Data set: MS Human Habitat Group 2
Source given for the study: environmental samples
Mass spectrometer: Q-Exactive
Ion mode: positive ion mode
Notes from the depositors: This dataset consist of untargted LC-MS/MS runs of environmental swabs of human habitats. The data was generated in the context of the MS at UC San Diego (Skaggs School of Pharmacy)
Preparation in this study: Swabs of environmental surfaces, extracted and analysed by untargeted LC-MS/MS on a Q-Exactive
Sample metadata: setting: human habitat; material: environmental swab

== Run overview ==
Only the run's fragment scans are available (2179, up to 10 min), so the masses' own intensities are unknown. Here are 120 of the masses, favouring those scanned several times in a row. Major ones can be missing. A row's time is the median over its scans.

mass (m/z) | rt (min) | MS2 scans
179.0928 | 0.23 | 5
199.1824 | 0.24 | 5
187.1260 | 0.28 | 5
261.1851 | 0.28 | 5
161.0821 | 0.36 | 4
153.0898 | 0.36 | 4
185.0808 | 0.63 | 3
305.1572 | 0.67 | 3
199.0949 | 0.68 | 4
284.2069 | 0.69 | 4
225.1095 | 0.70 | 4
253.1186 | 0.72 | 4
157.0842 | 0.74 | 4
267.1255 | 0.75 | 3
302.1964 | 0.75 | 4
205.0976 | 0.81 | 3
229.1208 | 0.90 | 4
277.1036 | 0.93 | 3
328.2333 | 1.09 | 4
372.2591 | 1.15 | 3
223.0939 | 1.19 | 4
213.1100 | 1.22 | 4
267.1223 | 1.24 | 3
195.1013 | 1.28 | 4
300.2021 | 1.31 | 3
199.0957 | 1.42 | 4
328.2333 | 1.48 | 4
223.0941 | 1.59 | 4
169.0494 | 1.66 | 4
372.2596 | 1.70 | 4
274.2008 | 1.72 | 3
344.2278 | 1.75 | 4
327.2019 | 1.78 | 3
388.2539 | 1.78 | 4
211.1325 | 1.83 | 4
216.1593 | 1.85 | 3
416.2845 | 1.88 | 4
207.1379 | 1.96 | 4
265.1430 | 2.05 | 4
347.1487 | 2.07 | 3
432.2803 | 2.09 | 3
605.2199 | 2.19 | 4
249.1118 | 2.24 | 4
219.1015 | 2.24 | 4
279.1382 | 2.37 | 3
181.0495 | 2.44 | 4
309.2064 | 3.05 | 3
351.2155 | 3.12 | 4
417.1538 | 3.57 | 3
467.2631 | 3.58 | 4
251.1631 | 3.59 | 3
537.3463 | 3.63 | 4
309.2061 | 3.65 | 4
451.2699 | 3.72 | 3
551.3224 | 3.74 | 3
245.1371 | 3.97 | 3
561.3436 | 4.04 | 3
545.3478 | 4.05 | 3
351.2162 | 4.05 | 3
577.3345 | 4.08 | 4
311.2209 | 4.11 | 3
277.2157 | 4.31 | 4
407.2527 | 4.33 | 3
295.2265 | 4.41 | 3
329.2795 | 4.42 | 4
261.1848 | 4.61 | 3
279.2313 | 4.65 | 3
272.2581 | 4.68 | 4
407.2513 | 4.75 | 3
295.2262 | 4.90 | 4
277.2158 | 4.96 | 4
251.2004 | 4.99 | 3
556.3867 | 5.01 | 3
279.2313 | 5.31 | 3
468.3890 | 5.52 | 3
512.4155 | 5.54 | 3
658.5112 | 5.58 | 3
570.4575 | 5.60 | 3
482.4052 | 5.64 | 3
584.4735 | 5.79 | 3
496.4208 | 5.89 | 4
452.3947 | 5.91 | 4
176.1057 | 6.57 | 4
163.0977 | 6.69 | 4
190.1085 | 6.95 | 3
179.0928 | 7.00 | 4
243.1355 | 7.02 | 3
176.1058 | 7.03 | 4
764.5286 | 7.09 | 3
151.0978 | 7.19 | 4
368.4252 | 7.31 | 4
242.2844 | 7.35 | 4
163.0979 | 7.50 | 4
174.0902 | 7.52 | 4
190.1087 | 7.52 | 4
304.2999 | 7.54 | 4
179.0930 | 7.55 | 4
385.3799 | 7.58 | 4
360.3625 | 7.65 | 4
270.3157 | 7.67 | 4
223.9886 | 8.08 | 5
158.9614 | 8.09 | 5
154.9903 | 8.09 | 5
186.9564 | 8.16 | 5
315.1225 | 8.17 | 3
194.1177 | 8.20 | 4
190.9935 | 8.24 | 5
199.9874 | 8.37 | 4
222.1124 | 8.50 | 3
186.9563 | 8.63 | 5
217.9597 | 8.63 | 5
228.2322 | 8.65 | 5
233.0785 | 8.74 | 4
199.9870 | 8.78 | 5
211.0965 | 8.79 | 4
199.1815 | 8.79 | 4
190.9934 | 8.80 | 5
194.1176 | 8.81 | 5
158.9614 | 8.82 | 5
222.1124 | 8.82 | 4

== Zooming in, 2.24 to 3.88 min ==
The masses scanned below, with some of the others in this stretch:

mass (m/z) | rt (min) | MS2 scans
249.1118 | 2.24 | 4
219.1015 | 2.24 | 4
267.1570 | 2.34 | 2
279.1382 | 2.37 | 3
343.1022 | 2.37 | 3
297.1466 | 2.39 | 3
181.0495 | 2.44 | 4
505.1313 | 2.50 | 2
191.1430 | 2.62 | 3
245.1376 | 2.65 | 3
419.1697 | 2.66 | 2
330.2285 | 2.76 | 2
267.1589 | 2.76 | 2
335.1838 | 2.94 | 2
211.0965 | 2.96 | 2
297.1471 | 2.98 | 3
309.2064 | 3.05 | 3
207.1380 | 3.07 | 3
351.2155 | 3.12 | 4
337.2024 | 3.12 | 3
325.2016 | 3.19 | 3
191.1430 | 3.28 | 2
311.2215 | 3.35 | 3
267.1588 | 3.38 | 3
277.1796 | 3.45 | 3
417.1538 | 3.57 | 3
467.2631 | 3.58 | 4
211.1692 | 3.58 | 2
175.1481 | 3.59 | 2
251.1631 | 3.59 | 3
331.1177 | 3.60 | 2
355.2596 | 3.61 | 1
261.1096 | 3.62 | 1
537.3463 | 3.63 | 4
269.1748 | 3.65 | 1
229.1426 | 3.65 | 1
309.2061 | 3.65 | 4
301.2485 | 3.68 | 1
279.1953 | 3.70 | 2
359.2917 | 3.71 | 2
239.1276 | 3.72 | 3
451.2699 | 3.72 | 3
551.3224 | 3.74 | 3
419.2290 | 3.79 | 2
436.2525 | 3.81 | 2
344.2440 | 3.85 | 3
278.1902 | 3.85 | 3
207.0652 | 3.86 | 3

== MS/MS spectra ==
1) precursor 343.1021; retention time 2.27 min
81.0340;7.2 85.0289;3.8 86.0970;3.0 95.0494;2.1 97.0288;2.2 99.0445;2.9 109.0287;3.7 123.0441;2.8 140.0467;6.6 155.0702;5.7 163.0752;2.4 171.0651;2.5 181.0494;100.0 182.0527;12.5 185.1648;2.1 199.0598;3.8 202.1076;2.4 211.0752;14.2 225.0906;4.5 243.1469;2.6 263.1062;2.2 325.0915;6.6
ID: Tentatively COc1cc(C(=O)OCC2OC(O)C(O)C(O)C2O)cc(OC)c1O or a related isomer (C15H20O10, [M+H-H2O]+).
Candidates for C15H20O10 [M+H-H2O]+, with the chance of each: 0.38 COc1cc(C(=O)OCC2OC(O)C(O)C(O)C2O)cc(OC)c1O | 0.06 Benzoic acid + 1O, 2MeO, O-Hex, COc1cc(C(=O)OC2OC(CO)C(O)C(O)C2O)cc(OC)c1O | 0.56 not listed
Assigned peaks: 81.0340 = C5H5O+ | 155.0702 = C8H11O3+ loss of C7H8O6 | 181.0494 = C9H9O4+ loss of C6H10O5 | 211.0752 = C14H11O2+ | 325.0915 = C15H17O8+ loss of H2O

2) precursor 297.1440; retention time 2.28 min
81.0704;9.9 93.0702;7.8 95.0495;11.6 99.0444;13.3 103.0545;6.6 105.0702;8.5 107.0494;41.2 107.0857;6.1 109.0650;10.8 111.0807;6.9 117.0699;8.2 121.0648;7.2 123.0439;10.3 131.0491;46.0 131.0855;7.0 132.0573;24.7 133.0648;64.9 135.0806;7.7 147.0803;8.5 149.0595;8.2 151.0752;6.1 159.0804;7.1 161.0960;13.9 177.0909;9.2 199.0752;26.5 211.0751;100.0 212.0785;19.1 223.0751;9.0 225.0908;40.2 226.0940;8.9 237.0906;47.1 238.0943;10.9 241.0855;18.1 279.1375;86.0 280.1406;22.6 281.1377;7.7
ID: Fragments with one fitting formula: 131.0855 C10H11+, 121.0648 C8H9O+, 117.0699 C9H9+, 111.0807 C7H11O+, 109.0650 C7H9O+, 107.0857 C8H11+, 107.0494 C7H7O+, 105.0702 C8H9+, 103.0545 C8H7+, 99.0444 C5H7O2+, 95.0495 C6H7O+, 93.0702 C7H9+, 81.0704 C6H9+. Formula: undetermined. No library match.

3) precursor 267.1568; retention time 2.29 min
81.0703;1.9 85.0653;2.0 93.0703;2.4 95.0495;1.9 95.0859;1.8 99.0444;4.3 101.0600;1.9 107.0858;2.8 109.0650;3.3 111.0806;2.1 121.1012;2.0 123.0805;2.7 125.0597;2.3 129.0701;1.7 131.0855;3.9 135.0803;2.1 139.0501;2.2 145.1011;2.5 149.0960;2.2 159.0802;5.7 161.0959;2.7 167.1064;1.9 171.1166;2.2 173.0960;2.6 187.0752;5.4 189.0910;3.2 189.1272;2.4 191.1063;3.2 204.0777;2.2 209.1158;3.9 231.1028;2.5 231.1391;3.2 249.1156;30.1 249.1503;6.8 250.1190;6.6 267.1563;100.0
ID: Best ion formula, uncertain: C13H24NaO4+. This spectrum alone may not be enough to confirm it.

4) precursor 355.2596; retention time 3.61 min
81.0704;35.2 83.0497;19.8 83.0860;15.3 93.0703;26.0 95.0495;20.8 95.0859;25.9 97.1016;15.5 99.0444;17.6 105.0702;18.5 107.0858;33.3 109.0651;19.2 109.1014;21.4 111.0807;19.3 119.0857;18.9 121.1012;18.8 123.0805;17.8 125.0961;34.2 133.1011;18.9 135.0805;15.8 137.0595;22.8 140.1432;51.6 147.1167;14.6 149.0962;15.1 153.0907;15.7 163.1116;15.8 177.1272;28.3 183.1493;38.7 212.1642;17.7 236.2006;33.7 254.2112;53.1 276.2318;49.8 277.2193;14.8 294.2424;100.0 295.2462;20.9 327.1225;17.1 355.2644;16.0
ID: Tentative formulas, best first: C19H35N2O4+ 0.51. The first would be C19H34N2O4 as [M+H]+. Assuming C19H35N2O4+: peaks explained: 294.2424 C18H32NO2+, 276.2318 C18H30NO+, 254.2112 C15H28NO2+, 236.2006 C15H26NO+, 212.1642 C12H22NO2+, 183.1493 C10H19N2O+, 177.1272 C12H17O+, 163.1116 C11H15O+, 153.0907 C9H13O2+, 149.0962 C10H13O+, 147.1167 C11H15+, 140.1432 C9H18N+, 137.0595 C8H9O2+, 133.1011 C10H13+, 119.0857 C9H11+, 111.0807 C7H11O+, 109.1014 C8H13+, 109.0651 C7H9O+, 107.0858 C8H11+, 105.0702 C8H9+, 99.0444 C5H7O2+, 97.1016 C7H13+, 95.0859 C7H11+, 95.0495 C6H7O+, 93.0703 C7H9+, 83.0860 C6H11+, 83.0497 C5H7O+, 81.0704 C6H9+. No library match.

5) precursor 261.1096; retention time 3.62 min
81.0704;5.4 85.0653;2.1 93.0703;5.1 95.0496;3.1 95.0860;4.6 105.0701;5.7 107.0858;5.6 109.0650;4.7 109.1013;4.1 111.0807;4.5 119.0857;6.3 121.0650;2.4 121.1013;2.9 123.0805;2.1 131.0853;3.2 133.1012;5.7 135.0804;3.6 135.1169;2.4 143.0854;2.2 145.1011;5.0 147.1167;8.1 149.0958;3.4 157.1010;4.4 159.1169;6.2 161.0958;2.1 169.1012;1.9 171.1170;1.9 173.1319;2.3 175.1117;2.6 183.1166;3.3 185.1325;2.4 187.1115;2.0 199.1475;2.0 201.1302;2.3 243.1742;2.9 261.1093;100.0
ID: Ion C13H18NaO4+, likely [M+Na]+ of C13H18O4; structure open.
Assigned peaks: 81.0704 = C6H9+ loss of C7H9NaO4 | 85.0653 = C5H9O+ loss of C8H9NaO3 | 93.0703 = C7H9+ loss of C6H9NaO4 | 95.0496 = C6H7O+ loss of C7H11NaO3 | 95.0860 = C7H11+ loss of C6H7NaO4 | 105.0701 = C8H9+ loss of C5H9NaO4 | 107.0858 = C8H11+ loss of C5H7NaO4 | 109.0650 = C7H9O+ loss of C6H9NaO3 | 109.1013 = C8H13+ loss of C5H5NaO4 | 111.0807 = C7H11O+ loss of C6H7NaO3 | 119.0857 = C9H11+ loss of C4H7NaO4 | 121.0650 = C8H9O+ loss of C5H9NaO3 | 131.0853 = C10H11+ loss of C3H7NaO4 | 133.1012 = C10H13+ loss of C3H5NaO4 | 135.1169 = C10H15+ loss of C3H3NaO4 | 143.0854 = C11H11+ | 145.1011 = C11H13+ loss of C2H5NaO4 | 147.1167 = C11H15+ loss of C2H3NaO4 | 149.0958 = C10H13O+ loss of C3H5NaO3 | 157.1010 = C12H13+ | 159.1169 = C12H15+ loss of CH3NaO4 | 161.0958 = C11H13O+ loss of C2H5NaO3 | 169.1012 = C13H13+ | 175.1117 = C12H15O+ loss of CH3NaO3 | 187.1115 = C13H15O+ | 261.1093 = C13H18NaO4+ (precursor)

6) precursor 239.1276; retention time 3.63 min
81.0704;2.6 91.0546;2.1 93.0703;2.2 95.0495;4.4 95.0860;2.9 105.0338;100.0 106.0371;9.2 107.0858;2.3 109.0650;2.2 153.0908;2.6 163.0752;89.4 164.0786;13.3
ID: Ion C13H19O4+, likely [M+H]+ of C13H18O4; structure open. Class: Benzene and substituted derivatives.
Assigned peaks: 95.0495 = C6H7O+ loss of C7H12O3 | 105.0338 = C7H5O+ loss of C6H14O3 | 163.0752 = C10H11O2+ loss of C3H8O2

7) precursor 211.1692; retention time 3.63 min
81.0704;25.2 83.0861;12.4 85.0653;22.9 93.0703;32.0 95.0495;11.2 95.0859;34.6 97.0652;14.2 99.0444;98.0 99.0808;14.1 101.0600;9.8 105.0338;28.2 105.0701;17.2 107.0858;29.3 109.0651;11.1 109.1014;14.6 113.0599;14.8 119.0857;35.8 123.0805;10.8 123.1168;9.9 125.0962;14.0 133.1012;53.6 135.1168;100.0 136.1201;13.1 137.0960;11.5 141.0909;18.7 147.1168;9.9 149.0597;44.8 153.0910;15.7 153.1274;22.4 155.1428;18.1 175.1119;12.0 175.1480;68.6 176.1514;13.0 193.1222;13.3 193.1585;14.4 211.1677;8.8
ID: Ion C13H23O2+, likely [M+H]+ of C13H22O2; structure open.
Assigned peaks: 81.0704 = C6H9+ loss of C7H14O2 | 83.0861 = C6H11+ loss of C7H12O2 | 85.0653 = C5H9O+ loss of C8H14O | 93.0703 = C7H9+ loss of C6H14O2 | 95.0495 = C6H7O+ loss of C7H16O | 95.0859 = C7H11+ loss of C6H12O2 | 97.0652 = C6H9O+ loss of C7H14O | 99.0444 = C5H7O2+ loss of C8H16 | 99.0808 = C6H11O+ loss of C7H12O | 101.0600 = C5H9O2+ loss of C8H14 | 105.0701 = C8H9+ | 107.0858 = C8H11+ loss of C5H12O2 | 109.0651 = C7H9O+ loss of C6H14O | 109.1014 = C8H13+ loss of C5H10O2 | 113.0599 = C6H9O2+ loss of C7H14 | 123.1168 = C9H15+ loss of C4H8O2 | 133.1012 = C10H13+ | 135.1168 = C10H15+ loss of C3H8O2 | 137.0960 = C9H13O+ loss of C4H10O | 141.0909 = C8H13O2+ loss of C5H10 | 147.1168 = C11H15+ | 153.0910 = C9H13O2+ loss of C4H10 | 153.1274 = C10H17O+ loss of C3H6O | 155.1428 = C10H19O+ loss of C3H4O | 175.1480 = C13H19+ loss of 2 H2O | 193.1585 = C13H21O+ loss of H2O | 211.1677 = C13H23O2+ (precursor)

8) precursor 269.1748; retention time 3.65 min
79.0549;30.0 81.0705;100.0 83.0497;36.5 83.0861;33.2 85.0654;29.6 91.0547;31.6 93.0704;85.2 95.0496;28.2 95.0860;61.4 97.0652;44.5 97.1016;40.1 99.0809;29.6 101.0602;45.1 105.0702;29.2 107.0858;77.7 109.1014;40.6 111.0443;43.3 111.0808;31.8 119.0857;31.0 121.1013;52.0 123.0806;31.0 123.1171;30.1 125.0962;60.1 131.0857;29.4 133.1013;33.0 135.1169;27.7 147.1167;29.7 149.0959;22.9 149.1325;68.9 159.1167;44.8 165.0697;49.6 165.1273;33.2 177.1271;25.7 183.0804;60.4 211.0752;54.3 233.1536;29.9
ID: Neutral losses: 2 H2O to 233.1536, C6H10O4 to 123.1171. Fragments with one fitting formula: 149.1325 C11H17+, 147.1167 C11H15+, 135.1169 C10H15+, 133.1013 C10H13+, 123.1171 C9H15+, 119.0857 C9H11+, 111.0808 C7H11O+, 111.0443 C6H7O2+, 109.1014 C8H13+, 107.0858 C8H11+, 105.0702 C8H9+, 101.0602 C5H9O2+, 99.0809 C6H11O+, 97.1016 C7H13+, 97.0652 C6H9O+, 95.0860 C7H11+, 95.0496 C6H7O+, 93.0704 C7H9+, 91.0547 C7H7+, 85.0654 C5H9O+, 83.0861 C6H11+, 83.0497 C5H7O+, 81.0705 C6H9+, 79.0549 C6H7+. Possible markers: 91.0547 (benzyl or tropylium). Formula: undetermined. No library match.

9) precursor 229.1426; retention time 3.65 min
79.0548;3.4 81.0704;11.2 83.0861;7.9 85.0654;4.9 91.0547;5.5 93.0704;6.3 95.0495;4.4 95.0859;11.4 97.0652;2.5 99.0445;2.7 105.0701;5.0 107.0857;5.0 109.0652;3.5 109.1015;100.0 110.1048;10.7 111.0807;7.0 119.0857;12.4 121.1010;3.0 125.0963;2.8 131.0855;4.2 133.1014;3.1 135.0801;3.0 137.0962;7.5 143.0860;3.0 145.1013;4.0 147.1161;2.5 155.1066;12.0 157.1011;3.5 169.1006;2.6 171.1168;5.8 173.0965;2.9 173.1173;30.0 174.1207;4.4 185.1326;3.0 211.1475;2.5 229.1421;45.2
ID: Ion C12H21O4+, likely [M+H]+ of C12H20O4; structure open.
Assigned peaks: 81.0704 = C6H9+ loss of C6H12O4 | 83.0861 = C6H11+ loss of C6H10O4 | 85.0654 = C5H9O+ loss of C7H12O3 | 91.0547 = C7H7+ | 93.0704 = C7H9+ loss of C5H12O4 | 95.0495 = C6H7O+ loss of C6H14O3 | 95.0859 = C7H11+ loss of C5H10O4 | 105.0701 = C8H9+ | 107.0857 = C8H11+ loss of C4H10O4 | 109.1015 = C8H13+ loss of C4H8O4 | 111.0807 = C7H11O+ loss of C5H10O3 | 119.0857 = C9H11+ | 131.0855 = C10H11+ | 137.0962 = C9H13O+ loss of C3H8O3 | 145.1013 = C11H13+ | 155.1066 = C9H15O2+ loss of C3H6O2 | 173.1173 = C9H17O3+ loss of C3H4O | 229.1421 = C12H21O4+ (precursor)

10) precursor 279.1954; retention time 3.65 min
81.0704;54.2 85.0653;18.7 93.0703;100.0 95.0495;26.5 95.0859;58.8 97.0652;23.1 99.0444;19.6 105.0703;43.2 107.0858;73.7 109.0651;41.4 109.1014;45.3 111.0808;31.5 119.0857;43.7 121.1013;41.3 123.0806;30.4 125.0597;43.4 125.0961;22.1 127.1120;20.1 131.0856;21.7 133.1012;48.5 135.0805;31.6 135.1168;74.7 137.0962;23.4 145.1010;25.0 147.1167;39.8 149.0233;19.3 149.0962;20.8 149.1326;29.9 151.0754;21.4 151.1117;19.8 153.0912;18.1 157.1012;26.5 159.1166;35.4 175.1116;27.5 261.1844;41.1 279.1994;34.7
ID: Level 3: related to the [M+H]+ ion of b-Caryophyllene oxide, C=C1CCC2OC2(C)CCC2C1CC2(C)C, with +C2H2O2 (+58.0055 Da). Ion C17H27O3+, neutral C17H26O3. Treat the relationship as a lead only.
Assigned peaks: 81.0704 = C6H9+ loss of C11H18O3 | 85.0653 = C5H9O+ loss of C12H18O2 | 93.0703 = C7H9+ loss of C10H18O3 | 95.0495 = C6H7O+ loss of C11H20O2 | 95.0859 = C7H11+ loss of C10H16O3 | 97.0652 = C6H9O+ loss of C11H18O2 | 105.0703 = C8H9+ loss of C9H18O3 | 107.0858 = C8H11+ loss of C9H16O3 | 109.0651 = C7H9O+ loss of C10H18O2 | 109.1014 = C8H13+ loss of C9H14O3 | 111.0808 = C7H11O+ loss of C10H16O2 | 119.0857 = C9H11+ loss of C8H16O3 | 125.0597 = C7H9O2+ loss of C10H18O | 131.0856 = C10H11+ loss of C7H16O3 | 133.1012 = C10H13+ loss of C7H14O3 | 135.1168 = C10H15+ loss of C7H12O3 | 137.0962 = C9H13O+ loss of C8H14O2 | 145.1010 = C11H13+ loss of C6H14O3 | 147.1167 = C11H15+ loss of C6H12O3 | 149.1326 = C11H17+ loss of C6H10O3 | 151.0754 = C9H11O2+ loss of C8H16O | 151.1117 = C10H15O+ loss of C7H12O2 | 153.0912 = C9H13O2+ loss of C8H14O | 159.1166 = C12H15+ loss of C5H12O3 | 261.1844 = C17H25O2+ loss of H2O

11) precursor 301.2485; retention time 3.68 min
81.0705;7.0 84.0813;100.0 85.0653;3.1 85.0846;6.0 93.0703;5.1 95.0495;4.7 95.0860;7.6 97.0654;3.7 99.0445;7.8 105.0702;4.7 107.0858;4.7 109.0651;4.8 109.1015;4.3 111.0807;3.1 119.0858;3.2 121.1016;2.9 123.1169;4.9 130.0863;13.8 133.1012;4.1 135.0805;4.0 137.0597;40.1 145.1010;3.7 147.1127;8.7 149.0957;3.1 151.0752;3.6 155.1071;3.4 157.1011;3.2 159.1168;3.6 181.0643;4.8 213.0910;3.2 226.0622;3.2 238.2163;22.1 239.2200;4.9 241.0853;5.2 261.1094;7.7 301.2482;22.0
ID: [M+H]+ of C16H32N2O3; best candidate, uncertain: Lys-C10:0, CCCCCCCCCC(=O)NC(CCCCN)C(=O)O. Class: Carboxylic acids and derivatives.
Candidates for C16H32N2O3 [M+H]+, with the chance of each: 0.52 Lys-C10:0, CCCCCCCCCC(=O)NC(CCCCN)C(=O)O | 0.13 C10:0 N-Acyl Lysine, CCCCCCCCCC(=O)NCCCCC(N)C(=O)O | 0.35 not listed
Assigned peaks: 81.0705 = C6H9+ | 84.0813 = C5H10N+ | 93.0703 = C7H9+ | 95.0495 = C6H7O+ | 95.0860 = C7H11+ | 99.0445 = C5H7O2+ | 105.0702 = C8H9+ | 107.0858 = C8H11+ | 109.0651 = C7H9O+ | 109.1015 = C8H13+ loss of C8H20N2O3 | 123.1169 = C9H15+ loss of C7H18N2O3 | 130.0863 = C6H12NO2+ loss of C10H21NO | 133.1012 = C10H13+ | 137.0597 = C8H9O2+ | 147.1127 = C6H15N2O2+ loss of C10H18O | 238.2163 = C15H28NO+ loss of CH5NO2 | 301.2482 = C16H33N2O3+ (precursor)

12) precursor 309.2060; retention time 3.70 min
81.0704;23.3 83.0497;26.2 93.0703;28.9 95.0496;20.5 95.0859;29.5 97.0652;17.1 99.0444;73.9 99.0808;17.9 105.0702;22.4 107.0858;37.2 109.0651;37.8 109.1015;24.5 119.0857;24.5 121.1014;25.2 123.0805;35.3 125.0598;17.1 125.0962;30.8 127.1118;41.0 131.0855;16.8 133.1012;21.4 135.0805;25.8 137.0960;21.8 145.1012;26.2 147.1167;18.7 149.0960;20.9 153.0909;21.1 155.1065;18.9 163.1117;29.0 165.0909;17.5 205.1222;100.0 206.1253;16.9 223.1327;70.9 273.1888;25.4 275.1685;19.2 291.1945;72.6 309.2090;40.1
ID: Composition C18H29O4+; not identified further.
Assigned peaks: 81.0704 = C6H9+ | 83.0497 = C5H7O+ | 93.0703 = C7H9+ | 95.0496 = C6H7O+ | 95.0859 = C7H11+ | 97.0652 = C6H9O+ | 99.0444 = C5H7O2+ | 99.0808 = C6H11O+ | 105.0702 = C8H9+ | 107.0858 = C8H11+ | 109.0651 = C7H9O+ | 109.1015 = C8H13+ | 119.0857 = C9H11+ loss of C9H18O4 | 125.0598 = C7H9O2+ loss of C11H20O2 | 127.1118 = C8H15O+ loss of C10H14O3 | 131.0855 = C10H11+ loss of C8H18O4 | 133.1012 = C10H13+ loss of C8H16O4 | 137.0960 = C9H13O+ loss of C9H16O3 | 145.1012 = C11H13+ loss of C7H16O4 | 147.1167 = C11H15+ loss of C7H14O4 | 149.0960 = C10H13O+ loss of C8H16O3 | 153.0909 = C9H13O2+ loss of C9H16O2 | 155.1065 = C9H15O2+ loss of C9H14O2 | 163.1117 = C11H15O+ loss of C7H14O3 | 165.0909 = C10H13O2+ loss of C8H16O2 | 205.1222 = C13H17O2+ loss of C5H12O2 | 223.1327 = C13H19O3+ loss of C5H10O | 291.1945 = C18H27O3+ loss of H2O | 309.2090 = C18H29O4+ (precursor)

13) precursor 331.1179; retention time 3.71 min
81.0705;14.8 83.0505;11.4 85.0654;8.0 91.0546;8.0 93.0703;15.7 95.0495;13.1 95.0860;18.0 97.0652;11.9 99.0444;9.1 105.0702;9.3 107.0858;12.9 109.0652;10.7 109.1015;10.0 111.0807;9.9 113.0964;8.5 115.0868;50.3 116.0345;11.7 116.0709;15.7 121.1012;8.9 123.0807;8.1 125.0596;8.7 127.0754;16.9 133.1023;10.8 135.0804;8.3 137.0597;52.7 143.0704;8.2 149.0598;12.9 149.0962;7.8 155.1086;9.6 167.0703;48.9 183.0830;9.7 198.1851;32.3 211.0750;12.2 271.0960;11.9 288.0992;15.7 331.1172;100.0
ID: Composition C18H19O6+; not identified further.
Assigned peaks: 81.0705 = C6H9+ | 85.0654 = C5H9O+ | 91.0546 = C7H7+ | 93.0703 = C7H9+ | 95.0495 = C6H7O+ | 95.0860 = C7H11+ | 97.0652 = C6H9O+ | 99.0444 = C5H7O2+ | 105.0702 = C8H9+ | 107.0858 = C8H11+ | 109.0652 = C7H9O+ | 109.1015 = C8H13+ | 111.0807 = C7H11O+ | 113.0964 = C7H13O+ | 125.0596 = C7H9O2+ | 127.0754 = C7H11O2+ | 137.0597 = C8H9O2+ loss of C10H10O4 | 143.0704 = C7H11O3+ loss of C11H8O3 | 149.0598 = C9H9O2+ loss of C9H10O4 | 149.0962 = C10H13O+ loss of C8H6O5 | 167.0703 = C9H11O3+ loss of C9H8O3 | 211.0750 = C14H11O2+ loss of C4H8O4 | 271.0960 = C16H15O4+ loss of C2H4O2 | 288.0992 = C16H16O5+• | 331.1172 = C18H19O6+ (precursor)

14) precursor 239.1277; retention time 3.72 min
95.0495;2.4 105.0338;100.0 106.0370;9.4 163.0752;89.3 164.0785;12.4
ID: Ion C13H19O4+, likely [M+H]+ of C13H18O4; structure open. Class: Benzene and substituted derivatives.
Assigned peaks: 105.0338 = C7H5O+ loss of C6H14O3 | 163.0752 = C10H11O2+ loss of C3H8O2

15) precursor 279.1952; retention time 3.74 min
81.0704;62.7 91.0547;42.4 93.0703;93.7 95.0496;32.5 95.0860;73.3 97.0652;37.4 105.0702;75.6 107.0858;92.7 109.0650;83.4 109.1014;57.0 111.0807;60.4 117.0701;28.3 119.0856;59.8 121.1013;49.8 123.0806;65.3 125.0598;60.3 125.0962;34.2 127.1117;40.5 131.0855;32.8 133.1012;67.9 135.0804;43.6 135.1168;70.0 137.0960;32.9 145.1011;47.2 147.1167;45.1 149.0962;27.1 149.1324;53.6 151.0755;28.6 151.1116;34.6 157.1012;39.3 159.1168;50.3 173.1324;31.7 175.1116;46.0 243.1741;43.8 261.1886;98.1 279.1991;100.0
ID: Neutral losses: 2 H2O to 243.1741. Fragments with one fitting formula: 173.1324 C13H17+, 159.1168 C12H15+, 149.1324 C11H17+, 149.0962 C10H13O+, 147.1167 C11H15+, 145.1011 C11H13+, 137.0960 C9H13O+, 135.1168 C10H15+, 133.1012 C10H13+, 131.0855 C10H11+, 127.1117 C8H15O+, 125.0598 C7H9O2+, 119.0856 C9H11+, 117.0701 C9H9+, 111.0807 C7H11O+, 109.1014 C8H13+, 109.0650 C7H9O+, 107.0858 C8H11+, 105.0702 C8H9+, 97.0652 C6H9O+, 95.0860 C7H11+, 95.0496 C6H7O+, 93.0703 C7H9+, 91.0547 C7H7+, 81.0704 C6H9+. Possible markers: 91.0547 (benzyl or tropylium). Formula: undetermined. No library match.

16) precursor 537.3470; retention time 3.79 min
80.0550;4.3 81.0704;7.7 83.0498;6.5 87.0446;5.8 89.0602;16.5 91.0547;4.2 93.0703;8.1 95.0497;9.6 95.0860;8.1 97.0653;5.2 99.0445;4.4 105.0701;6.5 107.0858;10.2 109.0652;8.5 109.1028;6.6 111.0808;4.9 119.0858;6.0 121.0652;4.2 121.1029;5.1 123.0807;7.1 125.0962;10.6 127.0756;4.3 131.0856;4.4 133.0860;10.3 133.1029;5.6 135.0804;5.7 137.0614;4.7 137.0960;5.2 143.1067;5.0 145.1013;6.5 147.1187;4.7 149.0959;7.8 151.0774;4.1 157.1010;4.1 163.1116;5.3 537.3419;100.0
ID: Fragments with one fitting formula: 157.1010 C12H13+, 145.1013 C11H13+, 143.1067 C8H15O2+, 137.0960 C9H13O+, 133.0860 C6H13O3+, 131.0856 C10H11+, 127.0756 C7H11O2+, 121.0652 C8H9O+, 119.0858 C9H11+, 111.0808 C7H11O+, 109.0652 C7H9O+, 107.0858 C8H11+, 105.0701 C8H9+, 99.0445 C5H7O2+, 97.0653 C6H9O+, 95.0860 C7H11+, 95.0497 C6H7O+, 93.0703 C7H9+, 91.0547 C7H7+, 89.0602 C4H9O2+, 87.0446 C4H7O2+, 83.0498 C5H7O+, 81.0704 C6H9+. Possible markers: 133.0860 (polyethylene glycol unit), 91.0547 (benzyl or tropylium), 89.0602 (polyethylene glycol unit). Formula: undetermined. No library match.

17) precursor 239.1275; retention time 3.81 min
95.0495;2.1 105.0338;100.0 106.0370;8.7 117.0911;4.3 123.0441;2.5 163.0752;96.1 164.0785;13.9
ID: Ion C13H19O4+, likely [M+H]+ of C13H18O4; structure open. Class: Benzene and substituted derivatives.
Assigned peaks: 105.0338 = C7H5O+ loss of C6H14O3 | 117.0911 = C6H13O2+ loss of C7H6O2 | 163.0752 = C10H11O2+ loss of C3H8O2

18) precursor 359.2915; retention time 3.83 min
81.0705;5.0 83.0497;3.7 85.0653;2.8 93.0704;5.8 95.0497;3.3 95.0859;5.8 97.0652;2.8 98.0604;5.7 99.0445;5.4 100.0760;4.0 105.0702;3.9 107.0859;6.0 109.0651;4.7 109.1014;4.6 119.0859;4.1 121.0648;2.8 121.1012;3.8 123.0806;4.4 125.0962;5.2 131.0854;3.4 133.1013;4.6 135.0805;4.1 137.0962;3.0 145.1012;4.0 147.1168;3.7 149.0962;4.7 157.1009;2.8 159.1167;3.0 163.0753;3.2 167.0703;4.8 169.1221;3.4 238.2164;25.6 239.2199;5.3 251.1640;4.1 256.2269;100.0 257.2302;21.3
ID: Fragments with one fitting formula: 107.0859 C8H11+, 99.0445 C5H7O2+, 98.0604 C5H8NO+, 95.0859 C7H11+, 93.0704 C7H9+, 81.0705 C6H9+. Tentative formulas, best first: C19H39N2O4+ 0.08. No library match.

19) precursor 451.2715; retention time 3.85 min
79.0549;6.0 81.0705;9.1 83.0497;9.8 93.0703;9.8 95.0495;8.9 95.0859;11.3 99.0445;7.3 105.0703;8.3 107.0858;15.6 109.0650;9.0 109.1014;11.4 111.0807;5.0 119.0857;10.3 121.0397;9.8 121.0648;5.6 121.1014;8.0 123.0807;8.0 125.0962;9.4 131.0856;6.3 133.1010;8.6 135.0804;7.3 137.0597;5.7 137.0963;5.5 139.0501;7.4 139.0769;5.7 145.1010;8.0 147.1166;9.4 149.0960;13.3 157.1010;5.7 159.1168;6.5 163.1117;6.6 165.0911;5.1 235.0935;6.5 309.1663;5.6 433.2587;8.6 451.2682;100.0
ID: Fragments with one fitting formula: 159.1168 C12H15+, 157.1010 C12H13+, 147.1166 C11H15+, 145.1010 C11H13+, 139.0501 C6H7N2O2+, 137.0963 C9H13O+, 133.1010 C10H13+, 131.0856 C10H11+, 121.0648 C8H9O+, 119.0857 C9H11+, 111.0807 C7H11O+, 109.1014 C8H13+, 109.0650 C7H9O+, 107.0858 C8H11+, 105.0703 C8H9+, 99.0445 C5H7O2+, 95.0859 C7H11+, 95.0495 C6H7O+, 93.0703 C7H9+, 83.0497 C5H7O+, 81.0705 C6H9+, 79.0549 C6H7+. Tentative formulas, best first: C26H35N4O3+ 0.12. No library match.

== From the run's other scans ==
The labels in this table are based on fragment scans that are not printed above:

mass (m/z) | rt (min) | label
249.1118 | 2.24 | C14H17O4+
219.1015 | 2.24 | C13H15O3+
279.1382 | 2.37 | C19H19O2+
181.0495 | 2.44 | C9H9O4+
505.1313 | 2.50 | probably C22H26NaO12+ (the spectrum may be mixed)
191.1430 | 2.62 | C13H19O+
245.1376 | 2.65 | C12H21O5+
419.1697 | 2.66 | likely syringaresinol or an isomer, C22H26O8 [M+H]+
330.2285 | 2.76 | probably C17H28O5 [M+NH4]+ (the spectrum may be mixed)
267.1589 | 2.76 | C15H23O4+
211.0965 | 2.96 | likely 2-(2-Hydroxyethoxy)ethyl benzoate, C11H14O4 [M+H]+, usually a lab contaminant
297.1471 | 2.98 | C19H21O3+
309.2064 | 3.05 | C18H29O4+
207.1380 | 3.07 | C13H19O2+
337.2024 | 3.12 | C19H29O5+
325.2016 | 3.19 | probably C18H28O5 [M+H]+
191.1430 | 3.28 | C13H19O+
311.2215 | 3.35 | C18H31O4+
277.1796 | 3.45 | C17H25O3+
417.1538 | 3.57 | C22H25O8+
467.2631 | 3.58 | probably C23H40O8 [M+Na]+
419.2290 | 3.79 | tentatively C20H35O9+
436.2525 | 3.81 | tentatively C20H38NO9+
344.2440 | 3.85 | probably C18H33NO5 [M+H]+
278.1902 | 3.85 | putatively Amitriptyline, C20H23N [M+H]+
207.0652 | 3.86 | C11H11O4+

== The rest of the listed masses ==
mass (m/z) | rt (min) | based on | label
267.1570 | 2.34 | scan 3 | tentatively C13H24NaO4+
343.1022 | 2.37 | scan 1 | tentatively COc1cc(C(=O)OCC2OC(O)C(O)C(O)C2O)cc(OC)c1O or an isomer, C15H20O10 [M+H-H2O]+
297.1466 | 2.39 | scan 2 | unknown
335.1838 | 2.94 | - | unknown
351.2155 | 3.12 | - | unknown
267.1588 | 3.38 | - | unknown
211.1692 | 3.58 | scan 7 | probably C13H22O2 [M+H]+
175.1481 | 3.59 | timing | probably [M+H-2H2O]+ of the molecule that gives 211.1692 (C13H22O2)
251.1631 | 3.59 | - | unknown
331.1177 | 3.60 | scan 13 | C18H19O6+
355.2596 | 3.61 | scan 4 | unknown
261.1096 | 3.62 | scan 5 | probably C13H18O4 [M+Na]+
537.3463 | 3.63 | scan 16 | unknown
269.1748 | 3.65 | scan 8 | unknown
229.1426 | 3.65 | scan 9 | probably C12H20O4 [M+H]+
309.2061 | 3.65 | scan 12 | C18H29O4+
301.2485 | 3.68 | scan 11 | tentatively Lys-C10:0, C16H32N2O3 [M+H]+
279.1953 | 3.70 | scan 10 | probably C17H26O3 [M+H]+
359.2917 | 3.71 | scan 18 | unknown
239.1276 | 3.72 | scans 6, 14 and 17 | probably C13H18O4 [M+H]+
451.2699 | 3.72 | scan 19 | unknown
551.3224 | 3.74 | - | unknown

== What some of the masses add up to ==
- At 3.58 min, 2 masses probably come from one molecule, C13H22O2: 211.1692 [M+H]+ and 175.1481 [M+H-2H2O]+.